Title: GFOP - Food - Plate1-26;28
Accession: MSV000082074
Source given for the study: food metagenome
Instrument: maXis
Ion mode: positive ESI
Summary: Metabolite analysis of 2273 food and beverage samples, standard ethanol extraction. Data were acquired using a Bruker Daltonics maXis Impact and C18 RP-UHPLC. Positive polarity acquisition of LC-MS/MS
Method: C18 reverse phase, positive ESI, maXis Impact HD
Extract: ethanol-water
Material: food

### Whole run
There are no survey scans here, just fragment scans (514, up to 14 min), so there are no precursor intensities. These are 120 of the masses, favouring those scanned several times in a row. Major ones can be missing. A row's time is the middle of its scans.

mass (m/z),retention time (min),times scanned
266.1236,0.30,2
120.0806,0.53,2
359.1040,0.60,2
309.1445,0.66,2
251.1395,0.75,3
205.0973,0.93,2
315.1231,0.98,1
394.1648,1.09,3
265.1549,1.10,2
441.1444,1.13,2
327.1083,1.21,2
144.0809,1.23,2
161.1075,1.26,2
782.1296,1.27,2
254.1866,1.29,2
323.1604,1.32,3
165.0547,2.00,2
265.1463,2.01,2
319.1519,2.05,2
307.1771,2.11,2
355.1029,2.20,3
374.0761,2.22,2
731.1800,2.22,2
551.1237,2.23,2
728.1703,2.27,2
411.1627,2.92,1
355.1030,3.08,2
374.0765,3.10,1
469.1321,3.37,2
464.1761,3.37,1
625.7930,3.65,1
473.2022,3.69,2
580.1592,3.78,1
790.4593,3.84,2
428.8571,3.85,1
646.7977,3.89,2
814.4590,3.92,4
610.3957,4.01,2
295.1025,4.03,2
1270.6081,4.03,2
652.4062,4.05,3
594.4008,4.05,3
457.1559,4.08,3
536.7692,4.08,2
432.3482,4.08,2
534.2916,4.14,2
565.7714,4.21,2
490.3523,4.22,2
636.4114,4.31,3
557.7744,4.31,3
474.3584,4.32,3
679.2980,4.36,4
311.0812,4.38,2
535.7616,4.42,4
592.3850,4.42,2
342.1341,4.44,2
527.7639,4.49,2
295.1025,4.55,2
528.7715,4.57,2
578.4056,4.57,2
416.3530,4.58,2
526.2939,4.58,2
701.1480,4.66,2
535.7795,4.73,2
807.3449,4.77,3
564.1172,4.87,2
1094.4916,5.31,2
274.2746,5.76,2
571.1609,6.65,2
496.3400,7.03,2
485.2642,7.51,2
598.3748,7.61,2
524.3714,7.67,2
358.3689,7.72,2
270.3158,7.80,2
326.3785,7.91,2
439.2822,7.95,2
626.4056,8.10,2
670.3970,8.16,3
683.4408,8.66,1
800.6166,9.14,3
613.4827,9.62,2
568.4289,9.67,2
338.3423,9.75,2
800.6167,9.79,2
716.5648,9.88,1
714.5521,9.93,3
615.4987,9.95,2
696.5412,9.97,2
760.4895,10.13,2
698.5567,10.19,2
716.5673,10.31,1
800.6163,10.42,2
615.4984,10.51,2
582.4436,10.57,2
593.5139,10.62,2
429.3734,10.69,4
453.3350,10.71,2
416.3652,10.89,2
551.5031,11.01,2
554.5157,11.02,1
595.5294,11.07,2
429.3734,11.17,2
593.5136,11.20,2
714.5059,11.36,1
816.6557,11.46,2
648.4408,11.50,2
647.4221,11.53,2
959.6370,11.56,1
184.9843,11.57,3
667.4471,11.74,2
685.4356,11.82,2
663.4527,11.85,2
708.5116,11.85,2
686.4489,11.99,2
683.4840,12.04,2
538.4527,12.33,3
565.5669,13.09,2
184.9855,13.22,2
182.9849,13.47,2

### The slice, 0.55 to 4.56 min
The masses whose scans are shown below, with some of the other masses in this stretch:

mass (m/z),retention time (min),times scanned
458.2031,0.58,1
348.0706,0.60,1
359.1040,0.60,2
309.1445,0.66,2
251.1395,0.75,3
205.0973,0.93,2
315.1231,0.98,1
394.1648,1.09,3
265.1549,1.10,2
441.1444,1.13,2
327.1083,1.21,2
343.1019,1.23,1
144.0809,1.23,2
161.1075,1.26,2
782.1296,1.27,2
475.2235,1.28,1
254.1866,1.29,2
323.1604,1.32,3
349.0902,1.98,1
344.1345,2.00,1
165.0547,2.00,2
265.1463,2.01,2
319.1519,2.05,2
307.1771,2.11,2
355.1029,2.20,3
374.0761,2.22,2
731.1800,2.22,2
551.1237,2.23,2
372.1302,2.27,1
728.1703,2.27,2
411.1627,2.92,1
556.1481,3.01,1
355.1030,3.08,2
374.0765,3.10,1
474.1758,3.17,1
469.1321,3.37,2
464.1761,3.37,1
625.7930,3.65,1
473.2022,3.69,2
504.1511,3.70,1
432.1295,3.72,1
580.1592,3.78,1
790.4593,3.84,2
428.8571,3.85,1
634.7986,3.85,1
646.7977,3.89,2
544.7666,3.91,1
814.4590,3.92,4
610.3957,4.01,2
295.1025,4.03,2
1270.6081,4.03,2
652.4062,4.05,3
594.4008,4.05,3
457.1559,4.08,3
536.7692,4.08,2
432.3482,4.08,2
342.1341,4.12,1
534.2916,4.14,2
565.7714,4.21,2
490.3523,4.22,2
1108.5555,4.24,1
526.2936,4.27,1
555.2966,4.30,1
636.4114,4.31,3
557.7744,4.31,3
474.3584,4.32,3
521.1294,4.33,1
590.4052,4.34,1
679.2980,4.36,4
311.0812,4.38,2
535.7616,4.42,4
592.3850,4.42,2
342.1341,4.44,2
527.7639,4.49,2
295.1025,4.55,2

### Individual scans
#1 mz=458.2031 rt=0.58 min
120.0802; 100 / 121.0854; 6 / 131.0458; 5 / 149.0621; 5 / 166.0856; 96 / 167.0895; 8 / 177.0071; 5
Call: Tentative composition C21H32NO10+. Confidence 0.87. Likely class: Carboxylic acids and derivatives.
Peaks: 166.0856 C9H12NO2+ | 120.0802 C8H10N+

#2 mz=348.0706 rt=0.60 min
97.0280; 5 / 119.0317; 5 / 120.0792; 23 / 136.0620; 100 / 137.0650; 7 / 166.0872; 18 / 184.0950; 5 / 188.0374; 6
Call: [M+H]+ of C10H14N5O7P; probably 3'-AMP, Nc1ncnc2c1ncn2C1OC(CO)C(OP(=O)(O)O)C1O or a near isomer. Confidence 0.75. Likely class: Purine nucleotides.
Peaks: 136.0620 C5H6N5+ | 97.0280 C5H5O2+

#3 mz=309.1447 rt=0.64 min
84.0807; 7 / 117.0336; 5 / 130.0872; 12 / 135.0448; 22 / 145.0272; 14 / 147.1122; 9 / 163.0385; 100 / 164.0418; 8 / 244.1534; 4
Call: Tentatively Caffeoyl lysine, NC(CCCCNC(=O)C=Cc1ccc(O)c(O)c1)C(=O)O (C15H20N2O5, [M+H]+). Confidence 0.54.
Peaks: 163.0385 C9H7O3+ | 147.1122 C6H15N2O2+ | 135.0448 C8H7O2+ | 117.0336 C8H5O+ | 84.0807 C5H10N+
Candidates for C15H20N2O5 [M+H]+, with the chance of each: Caffeoyl lysine, NC(CCCCNC(=O)C=Cc1ccc(O)c(O)c1)C(=O)O 0.54 | NCCCCC(NC(=O)C=Cc1ccc(O)c(O)c1)C(=O)O (in silico) 0.08 | none of these 0.38

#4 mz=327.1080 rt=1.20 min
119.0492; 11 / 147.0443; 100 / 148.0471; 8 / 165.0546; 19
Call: [M+H]+ of C15H18O8; probably Coumaroyl Hexoside, O=C(C=Cc1ccc(O)cc1)OC1OC(CO)C(O)C(O)C1O or a near isomer. Confidence 0.80. Likely class: Cinnamic acids and derivatives.
Peaks: 165.0546 C9H9O3+ | 147.0443 C9H7O2+ | 119.0492 C8H7O+
Candidates for C15H18O8 [M+H]+, with the chance of each: Coumaroyl Hexoside, O=C(C=Cc1ccc(O)cc1)OC1OC(CO)C(O)C(O)C1O 0.16 | O=C(O)C=Cc1ccc(OC2OC(CO)C(O)C(O)C2O)cc1 0.07 | O=C(C=Cc1ccccc1O)OC1OC(CO)C(O)C(O)C1O 0.04 | O=C(C=Cc1ccc(O)cc1)OCC1OC(O)C(O)C(O)C1O 0.03 | O=c1ccc2c(o1)CC(OC1OC(CO)C(O)C(O)C1O)C=C2 0.03 | none of these 0.67

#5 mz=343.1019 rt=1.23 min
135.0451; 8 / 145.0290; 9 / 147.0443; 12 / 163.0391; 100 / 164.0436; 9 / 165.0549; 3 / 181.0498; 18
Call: [M+H]+ of C15H18O9; a weak lead is Caffeic acid hexoside, O=C(C=Cc1ccc(O)c(O)c1)OC1OC(CO)C(O)C(O)C1O or something close to it. Confidence 0.51. Likely class: Cinnamic acids and derivatives.
Peaks: 181.0498 C9H9O4+ | 163.0391 C9H7O3+ | 147.0443 C9H7O2+ | 145.0290 C9H5O2+

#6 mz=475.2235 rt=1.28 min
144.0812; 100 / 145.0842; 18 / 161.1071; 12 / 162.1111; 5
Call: By mass alone: 161.1071 C10H13N2+, 144.0812 C10H10N+. No formula scored well. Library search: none.

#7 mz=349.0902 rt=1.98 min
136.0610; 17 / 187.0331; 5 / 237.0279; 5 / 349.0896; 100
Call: Tentative composition C15H18NaO8+. A better scan would help confirm this.

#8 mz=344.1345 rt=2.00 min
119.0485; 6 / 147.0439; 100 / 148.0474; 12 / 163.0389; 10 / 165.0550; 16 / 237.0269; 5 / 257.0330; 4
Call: [M+NH4]+ of C15H18O8; a weak lead is Coumaroyl Hexoside, O=C(C=Cc1ccc(O)cc1)OC1OC(CO)C(O)C(O)C1O or something close to it. Confidence 0.56. Likely class: Cinnamic acids and derivatives.
Peaks: 165.0550 C9H9O3+ | 163.0389 C9H7O3+ | 147.0439 C9H7O2+ | 119.0485 C8H7O+

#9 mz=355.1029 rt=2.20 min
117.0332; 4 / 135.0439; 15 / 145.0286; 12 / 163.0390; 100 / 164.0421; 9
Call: Level 2: Chlorogenic Acid | C16H18O9 | [M+H]+ | O=C(C=Cc1ccc(O)c(O)c1)OC1CC(O)(C(=O)O)CC(O)C1O Ambiguous: Cryptochlorogenic acid (O=C(C=Cc1ccc(O)c(O)c1)OC1C(O)CC(O)(C(=O)O)CC1O) fits too. Class: Organooxygen compounds.
Peaks: 163.0390 C9H7O3+ | 145.0286 C9H5O2+ | 135.0439 C8H7O2+ | 117.0332 C8H5O+

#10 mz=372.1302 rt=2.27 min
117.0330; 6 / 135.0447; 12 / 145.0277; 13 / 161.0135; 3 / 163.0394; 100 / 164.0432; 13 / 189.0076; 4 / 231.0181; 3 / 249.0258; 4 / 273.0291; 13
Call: Elutes with scan 9, and together they fit one molecule, C16H18O9, as [M+H]+ there and [M+NH4]+ here. Tentatively Chlorogenic Acid, O=C(C=Cc1ccc(O)c(O)c1)OC1CC(O)(C(=O)O)CC(O)C1O (C16H18O9, [M+NH4]+). Another ion of the same compound would help confirm this. Confidence 0.54.
Peaks: 163.0394 C9H7O3+ | 145.0277 C9H5O2+ | 135.0447 C8H7O2+ | 117.0330 C8H5O+

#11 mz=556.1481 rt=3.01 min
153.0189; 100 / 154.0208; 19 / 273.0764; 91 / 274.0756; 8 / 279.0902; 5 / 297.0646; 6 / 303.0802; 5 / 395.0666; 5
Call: Tentative composition C24H30NO12S+. Confidence 0.69.
Peaks: 297.0646 C10H17O8S+ | 279.0902 C11H19O6S+ | 273.0764 C15H13O5+ | 153.0189 C7H5O4+

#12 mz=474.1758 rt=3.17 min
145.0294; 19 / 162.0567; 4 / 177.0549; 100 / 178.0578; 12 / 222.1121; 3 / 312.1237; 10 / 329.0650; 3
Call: Tentative composition C24H28NO9+. Another ion of the same compound would help confirm this. Confidence 0.59.
Peaks: 312.1237 C18H18NO4+ | 177.0549 C10H9O3+

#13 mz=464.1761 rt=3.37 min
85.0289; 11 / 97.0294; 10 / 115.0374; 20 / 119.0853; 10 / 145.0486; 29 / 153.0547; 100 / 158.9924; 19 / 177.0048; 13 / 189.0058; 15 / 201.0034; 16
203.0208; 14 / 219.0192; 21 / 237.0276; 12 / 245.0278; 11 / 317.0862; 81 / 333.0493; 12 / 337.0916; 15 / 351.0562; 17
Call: [M+NH4]+ of C19H26O12; probably Gaultherin, COC(=O)c1ccccc1OC1OC(COC2OCC(O)C(O)C2O)C(O)C(O)C1O or a near isomer. Confidence 0.84.
Peaks: 351.0562 C12H15O12+ | 337.0916 C16H17O8+ | 317.0862 C13H17O9+ | 237.0276 C10H7NO6+• | 201.0034 C7H5O7+ | 158.9924 C5H3O6+ | 153.0547 C8H9O3+ | 145.0486 C6H9O4+ | 119.0853 C9H11+ | 85.0289 C4H5O2+
Candidates for C19H26O12 [M+NH4]+, with the chance of each: Gaultherin, COC(=O)c1ccccc1OC1OC(COC2OCC(O)C(O)C2O)C(O)C(O)C1O 0.27 | none of these 0.73

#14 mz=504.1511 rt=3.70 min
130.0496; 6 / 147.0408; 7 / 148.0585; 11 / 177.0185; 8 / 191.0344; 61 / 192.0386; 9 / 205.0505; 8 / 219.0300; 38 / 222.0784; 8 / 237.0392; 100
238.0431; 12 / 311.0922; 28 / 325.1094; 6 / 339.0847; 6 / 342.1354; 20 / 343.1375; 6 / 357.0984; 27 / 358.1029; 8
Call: Likely formula C24H25NO11 ([M+H]+, ion C24H26NO11+). Confidence 0.83.
Peaks: 357.0984 C22H15NO4+• | 311.0922 C18H15O5+ | 237.0392 C11H9O6+ | 191.0344 C10H7O4+ | 177.0185 C9H5O4+ | 130.0496 C5H8NO3+

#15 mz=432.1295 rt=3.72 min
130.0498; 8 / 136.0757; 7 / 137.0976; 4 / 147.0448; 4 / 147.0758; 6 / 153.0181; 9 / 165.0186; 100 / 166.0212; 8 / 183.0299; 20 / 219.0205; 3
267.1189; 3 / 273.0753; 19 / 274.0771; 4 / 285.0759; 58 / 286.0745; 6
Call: Tentative composition C21H22NO9+. A better scan would help confirm this. Confidence 0.66.
Peaks: 285.0759 C16H13O5+ | 273.0753 C15H13O5+ | 165.0186 C8H5O4+ | 153.0181 C7H5O4+ | 147.0448 C9H7O2+ | 136.0757 C8H10NO+ | 130.0498 C5H8NO3+

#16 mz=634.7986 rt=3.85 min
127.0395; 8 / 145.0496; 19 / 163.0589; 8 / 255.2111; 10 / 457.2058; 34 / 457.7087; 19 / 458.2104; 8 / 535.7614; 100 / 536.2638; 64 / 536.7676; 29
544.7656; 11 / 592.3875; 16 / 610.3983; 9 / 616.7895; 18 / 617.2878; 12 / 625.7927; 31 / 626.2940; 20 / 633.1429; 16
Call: By mass alone: 145.0496 C6H9O4+, 127.0395 C6H7O3+. No formula scored well. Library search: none.

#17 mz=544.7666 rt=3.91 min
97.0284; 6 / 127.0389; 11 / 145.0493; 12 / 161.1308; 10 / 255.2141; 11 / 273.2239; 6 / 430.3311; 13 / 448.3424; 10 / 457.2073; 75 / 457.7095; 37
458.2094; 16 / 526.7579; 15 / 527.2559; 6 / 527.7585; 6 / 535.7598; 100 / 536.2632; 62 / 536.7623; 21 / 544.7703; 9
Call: By mass alone: 127.0389 C6H7O3+, 97.0284 C5H5O2+. No formula scored well. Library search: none.

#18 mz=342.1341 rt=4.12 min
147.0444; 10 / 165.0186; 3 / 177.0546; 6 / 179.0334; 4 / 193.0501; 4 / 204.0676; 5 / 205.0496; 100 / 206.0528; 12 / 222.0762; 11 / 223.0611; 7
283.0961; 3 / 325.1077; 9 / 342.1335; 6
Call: Likely O=C1CC(c2ccc(O)cc2)Oc2cc(O)c(C3CCCN3)c(O)c21 (C19H19NO5, [M+H]+). Confidence 0.77. Likely class: Flavonoids.
Peaks: 342.1335 C19H20NO5+ (precursor) | 325.1077 C19H17O5+ (NH3 lost) | 222.0762 C11H12NO4+ | 205.0496 C11H9O4+ | 179.0334 C9H7O4+ | 177.0546 C10H9O3+ | 147.0444 C9H7O2+
Candidates for C19H19NO5 [M+H]+, with the chance of each: O=C1CC(c2ccc(O)cc2)Oc2cc(O)c(C3CCCN3)c(O)c21 0.77 | none of these 0.23

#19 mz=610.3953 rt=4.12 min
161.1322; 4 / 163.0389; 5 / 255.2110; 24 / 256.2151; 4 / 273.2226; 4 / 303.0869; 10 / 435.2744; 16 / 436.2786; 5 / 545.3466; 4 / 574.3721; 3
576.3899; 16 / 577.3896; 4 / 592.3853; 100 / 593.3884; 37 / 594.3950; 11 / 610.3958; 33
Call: Likely formula C33H55NO9 ([M+H]+, ion C33H56NO9+). Confidence 0.94. Likely class: Steroids and steroid derivatives.
Peaks: 610.3958 C33H56NO9+ (precursor) | 592.3853 C33H54NO8+ (H2O lost) | 545.3466 C32H49O7+ | 435.2744 C25H39O6+ | 303.0869 C16H15O6+ | 255.2110 C19H27+ | 163.0389 C9H7O3+ | 161.1322 C12H17+
Candidates for C33H55NO9 [M+H]+, with the chance of each: CC1C2C(CC3C4CCC5CC(OC6OC(CO)C(O)C(O)C6O)CCC5(C)C4CCC32C)OC12NCC(CO)CC2O (in silico) 0.18 | none of these 0.82

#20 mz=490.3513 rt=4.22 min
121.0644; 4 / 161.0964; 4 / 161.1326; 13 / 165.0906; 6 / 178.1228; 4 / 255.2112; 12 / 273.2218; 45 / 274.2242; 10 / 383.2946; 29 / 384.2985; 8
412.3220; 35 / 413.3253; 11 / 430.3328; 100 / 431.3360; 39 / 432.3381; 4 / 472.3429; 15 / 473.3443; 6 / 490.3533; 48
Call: Likely formula C29H47NO5 ([M+H]+, ion C29H48NO5+). Confidence 0.94. Likely class: Steroids and steroid derivatives.
Peaks: 490.3533 C29H48NO5+ (precursor) | 472.3429 C29H46NO4+ (H2O lost) | 430.3328 C27H44NO3+ (C2H4O2 lost) | 412.3220 C27H42NO2+ (C2H6O3 lost) | 383.2946 C26H39O2+ | 273.2218 C19H29O+ | 255.2112 C19H27+ | 165.0906 C10H13O2+ | 161.1326 C12H17+ | 161.0964 C11H13O+ | 121.0644 C8H9O+
Candidates for C29H47NO5 [M+H]+, with the chance of each: CC(=O)OC1CC(CO)CNC12OC1CC3C4CCC5CC(O)CCC5(C)C4CCC3(C)C1C2C (in silico) 0.15 | CC(=O)OC1CCC2(C)C(CCC3C2CCC2(C)C3CC3OC4(NCC(CO)CC4O)C(C)C32)C1 (in silico) 0.03 | none of these 0.82

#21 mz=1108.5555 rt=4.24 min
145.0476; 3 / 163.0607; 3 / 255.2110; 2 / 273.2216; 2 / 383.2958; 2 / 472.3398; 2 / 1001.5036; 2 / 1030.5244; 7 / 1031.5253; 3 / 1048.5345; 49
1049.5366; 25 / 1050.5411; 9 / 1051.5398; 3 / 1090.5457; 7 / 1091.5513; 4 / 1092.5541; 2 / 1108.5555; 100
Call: Neutral losses: H2O to 1090.5457, C2H4O2 to 1048.5345. No formula scored well. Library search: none.

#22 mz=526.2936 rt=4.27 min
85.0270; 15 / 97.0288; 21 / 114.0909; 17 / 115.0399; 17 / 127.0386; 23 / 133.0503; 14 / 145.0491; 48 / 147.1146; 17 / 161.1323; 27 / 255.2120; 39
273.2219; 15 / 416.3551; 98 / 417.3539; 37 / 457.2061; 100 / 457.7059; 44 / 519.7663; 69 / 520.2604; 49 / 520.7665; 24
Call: By mass alone: 161.1323 C12H17+, 127.0386 C6H7O3+, 114.0909 C6H12NO+, 97.0288 C5H5O2+. No formula scored well. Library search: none.

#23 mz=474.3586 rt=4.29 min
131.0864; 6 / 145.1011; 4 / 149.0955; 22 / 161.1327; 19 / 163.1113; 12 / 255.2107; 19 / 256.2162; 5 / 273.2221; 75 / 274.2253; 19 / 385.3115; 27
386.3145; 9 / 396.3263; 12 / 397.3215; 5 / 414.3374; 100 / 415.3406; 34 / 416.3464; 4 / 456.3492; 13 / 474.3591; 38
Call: Composition C29H48NO4+; not identified further. Confidence 0.99. Likely class: Steroids and steroid derivatives.
Peaks: 474.3591 C29H48NO4+ (precursor) | 414.3374 C27H44NO2+ (C2H4O2 lost) | 396.3263 C27H42NO+ (C2H6O3 lost) | 273.2221 C19H29O+ | 255.2107 C19H27+ | 163.1113 C11H15O+ | 161.1327 C12H17+ | 149.0955 C10H13O+ | 145.1011 C11H13+ | 131.0864 C10H11+

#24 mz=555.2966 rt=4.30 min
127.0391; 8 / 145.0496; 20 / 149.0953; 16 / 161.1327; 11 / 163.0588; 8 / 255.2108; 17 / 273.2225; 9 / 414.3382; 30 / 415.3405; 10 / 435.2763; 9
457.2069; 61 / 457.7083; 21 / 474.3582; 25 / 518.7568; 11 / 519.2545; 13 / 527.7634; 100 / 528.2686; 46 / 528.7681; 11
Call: By mass alone: 161.1327 C12H17+, 145.0496 C6H9O4+, 127.0391 C6H7O3+. No formula scored well. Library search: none.

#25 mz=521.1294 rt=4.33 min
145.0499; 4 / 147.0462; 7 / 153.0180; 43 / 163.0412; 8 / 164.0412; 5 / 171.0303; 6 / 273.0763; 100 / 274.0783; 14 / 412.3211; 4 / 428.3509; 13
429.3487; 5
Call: Likely formula C24H24O13 ([M+H]+, ion C24H25O13+). A better scan would help confirm this. Confidence 0.90.
Peaks: 273.0763 C15H13O5+ | 153.0180 C7H5O4+ | 145.0499 C6H9O4+
Candidates for C24H24O13 [M+H]+, with the chance of each: O=C(O)CC(=O)OCC1OC(Oc2cc(O)c3c(c2)OC(c2ccc(O)cc2)CC3=O)C(O)C(O)C1O 0.12 | none of these 0.88

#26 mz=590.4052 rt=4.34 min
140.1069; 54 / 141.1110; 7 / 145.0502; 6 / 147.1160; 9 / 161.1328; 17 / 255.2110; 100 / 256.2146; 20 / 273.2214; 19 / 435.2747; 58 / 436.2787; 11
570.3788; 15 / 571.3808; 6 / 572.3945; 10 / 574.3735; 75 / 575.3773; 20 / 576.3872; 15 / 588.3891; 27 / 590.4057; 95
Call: Tentative composition C34H56NO7+. Confidence 0.78.
Peaks: 590.4057 C34H56NO7+ (precursor) | 576.3872 C33H54NO7+ (CH2 lost) | 574.3735 C33H52NO7+ (CH4 lost) | 572.3945 C34H54NO6+ (H2O lost) | 435.2747 C25H39O6+ | 273.2214 C19H29O+ | 255.2110 C19H27+ | 161.1328 C12H17+ | 147.1160 C11H15+ | 145.0502 C6H9O4+ | 140.1069 C8H14NO+

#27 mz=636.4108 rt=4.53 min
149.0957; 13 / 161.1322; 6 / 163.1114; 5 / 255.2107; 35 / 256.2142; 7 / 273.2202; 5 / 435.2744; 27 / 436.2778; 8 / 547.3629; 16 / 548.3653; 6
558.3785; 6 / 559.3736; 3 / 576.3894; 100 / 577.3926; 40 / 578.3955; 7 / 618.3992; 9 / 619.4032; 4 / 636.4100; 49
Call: Likely formula C35H57NO9 ([M+H]+, ion C35H58NO9+). Confidence 0.95. Likely class: Steroids and steroid derivatives.
Peaks: 636.4100 C35H58NO9+ (precursor) | 618.3992 C35H56NO8+ (H2O lost) | 576.3894 C33H54NO7+ (C2H4O2 lost) | 558.3785 C33H52NO6+ (C2H6O3 lost) | 547.3629 C32H51O7+ (C3H7NO2 lost) | 435.2744 C25H39O6+ | 273.2202 C19H29O+ | 255.2107 C19H27+ | 163.1114 C11H15O+ | 161.1322 C12H17+ | 149.0957 C10H13O+
Candidates for C35H57NO9 [M+H]+, with the chance of each: CC(=O)OC1CC(C)CNC12OC1CC3C4CCC5CC(OC6OC(CO)C(O)C(O)C6O)CCC5(C)C4CCC3(C)C1C2C (in silico) 0.19 | none of these 0.81

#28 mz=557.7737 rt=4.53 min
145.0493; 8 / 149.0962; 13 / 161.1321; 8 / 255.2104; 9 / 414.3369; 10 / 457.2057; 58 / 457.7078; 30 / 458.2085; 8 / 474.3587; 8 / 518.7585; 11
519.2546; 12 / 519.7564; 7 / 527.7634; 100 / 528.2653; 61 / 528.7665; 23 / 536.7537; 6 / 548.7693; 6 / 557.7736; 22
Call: Neutral losses: CH2O to 527.7634. By mass alone: 161.1321 C12H17+, 149.0962 C10H13O+. No formula scored well. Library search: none.

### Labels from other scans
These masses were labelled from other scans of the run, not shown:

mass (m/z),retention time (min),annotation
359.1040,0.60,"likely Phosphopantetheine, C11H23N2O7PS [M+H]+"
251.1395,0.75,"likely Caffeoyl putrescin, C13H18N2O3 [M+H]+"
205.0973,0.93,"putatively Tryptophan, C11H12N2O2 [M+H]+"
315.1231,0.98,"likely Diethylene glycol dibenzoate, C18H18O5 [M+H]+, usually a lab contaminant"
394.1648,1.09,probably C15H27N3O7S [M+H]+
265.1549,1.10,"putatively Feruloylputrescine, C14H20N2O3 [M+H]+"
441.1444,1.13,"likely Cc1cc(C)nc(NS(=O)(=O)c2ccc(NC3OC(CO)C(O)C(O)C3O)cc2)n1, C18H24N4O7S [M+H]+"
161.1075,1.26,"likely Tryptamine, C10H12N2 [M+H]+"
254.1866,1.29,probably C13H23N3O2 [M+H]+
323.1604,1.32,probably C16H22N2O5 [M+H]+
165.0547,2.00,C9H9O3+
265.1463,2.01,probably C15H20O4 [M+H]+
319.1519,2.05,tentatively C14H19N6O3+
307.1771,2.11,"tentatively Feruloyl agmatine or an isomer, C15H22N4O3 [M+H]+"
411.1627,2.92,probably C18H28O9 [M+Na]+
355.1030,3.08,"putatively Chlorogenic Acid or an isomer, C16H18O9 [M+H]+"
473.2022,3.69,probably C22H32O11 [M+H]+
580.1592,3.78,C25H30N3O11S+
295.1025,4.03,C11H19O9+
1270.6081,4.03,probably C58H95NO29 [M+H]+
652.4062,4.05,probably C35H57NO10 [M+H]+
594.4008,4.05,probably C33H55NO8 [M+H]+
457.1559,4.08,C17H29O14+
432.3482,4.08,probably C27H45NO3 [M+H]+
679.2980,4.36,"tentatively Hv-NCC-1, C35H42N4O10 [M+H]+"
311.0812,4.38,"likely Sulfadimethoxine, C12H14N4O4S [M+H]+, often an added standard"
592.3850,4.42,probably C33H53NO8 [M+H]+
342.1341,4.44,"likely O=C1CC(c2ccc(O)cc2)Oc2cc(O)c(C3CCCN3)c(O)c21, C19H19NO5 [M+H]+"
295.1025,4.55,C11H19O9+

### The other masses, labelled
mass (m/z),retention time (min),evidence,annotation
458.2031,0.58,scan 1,tentatively C21H32NO10+
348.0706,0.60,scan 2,"likely 3'-AMP or an isomer, C10H14N5O7P [M+H]+"
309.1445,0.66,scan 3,"tentatively Caffeoyl lysine, C15H20N2O5 [M+H]+"
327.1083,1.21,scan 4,"likely Coumaroyl Hexoside or an isomer, C15H18O8 [M+H]+"
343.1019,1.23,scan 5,"tentatively Caffeic acid hexoside or an isomer, C15H18O9 [M+H]+"
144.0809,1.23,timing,probably [M+H-NH3]+ of the molecule that gives 161.1075 (likely Tryptamine)
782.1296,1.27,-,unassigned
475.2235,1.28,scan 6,unassigned
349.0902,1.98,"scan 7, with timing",probably [M+Na]+ of the molecule that gives 344.1345 (tentatively Coumaroyl Hexoside or an isomer)
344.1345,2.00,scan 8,"tentatively Coumaroyl Hexoside or an isomer, C15H18O8 [M+NH4]+"
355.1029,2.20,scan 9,"putatively Chlorogenic Acid or an isomer, C16H18O9 [M+H]+"
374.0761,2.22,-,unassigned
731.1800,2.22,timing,probably [2M+Na]+ of the molecule that gives 355.1029 (putatively Chlorogenic Acid or an isomer)
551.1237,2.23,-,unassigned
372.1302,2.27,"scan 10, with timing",probably [M+NH4]+ of the molecule that gives 355.1029 (putatively Chlorogenic Acid or an isomer)
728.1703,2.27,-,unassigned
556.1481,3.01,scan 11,tentatively C24H30NO12S+
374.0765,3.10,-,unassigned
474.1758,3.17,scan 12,tentatively C24H28NO9+
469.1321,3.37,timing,probably [M+Na]+ of the molecule that gives 464.1761 (likely Gaultherin or an isomer)
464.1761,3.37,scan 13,"likely Gaultherin or an isomer, C19H26O12 [M+NH4]+"
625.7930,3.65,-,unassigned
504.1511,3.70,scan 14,probably C24H25NO11 [M+H]+
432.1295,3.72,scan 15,tentatively C21H22NO9+
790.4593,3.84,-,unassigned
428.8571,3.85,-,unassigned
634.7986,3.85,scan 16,unassigned
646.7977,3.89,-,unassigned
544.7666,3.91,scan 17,unassigned
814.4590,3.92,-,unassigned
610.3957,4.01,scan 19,probably C33H55NO9 [M+H]+
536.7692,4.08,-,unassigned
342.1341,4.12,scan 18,"likely O=C1CC(c2ccc(O)cc2)Oc2cc(O)c(C3CCCN3)c(O)c21, C19H19NO5 [M+H]+"
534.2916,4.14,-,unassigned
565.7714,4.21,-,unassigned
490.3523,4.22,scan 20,probably C29H47NO5 [M+H]+
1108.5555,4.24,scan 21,unassigned
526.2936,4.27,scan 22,unassigned
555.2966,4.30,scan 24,unassigned
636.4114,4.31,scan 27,probably C35H57NO9 [M+H]+
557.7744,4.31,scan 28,unassigned
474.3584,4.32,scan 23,C29H48NO4+
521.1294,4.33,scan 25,probably C24H24O13 [M+H]+
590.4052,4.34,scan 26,tentatively C34H56NO7+
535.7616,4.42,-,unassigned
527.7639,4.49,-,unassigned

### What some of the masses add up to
- At 1.26 min, 2 masses probably come from one molecule, likely Tryptamine (C10H12N2): 161.1075 [M+H]+ and 144.0809 [M+H-NH3]+.
- At 2.00 min, 2 masses probably come from one molecule, tentatively Coumaroyl Hexoside or an isomer (C15H18O8): 344.1345 [M+NH4]+ and 349.0902 [M+Na]+.
- At 2.20 min, 3 masses probably come from one molecule, putatively Chlorogenic Acid or an isomer (C16H18O9): 355.1029 [M+H]+, 372.1302 [M+NH4]+ and 731.1800 [2M+Na]+.
- At 3.37 min, 2 masses probably come from one molecule, likely Gaultherin or an isomer (C19H26O12): 464.1761 [M+NH4]+ and 469.1321 [M+Na]+.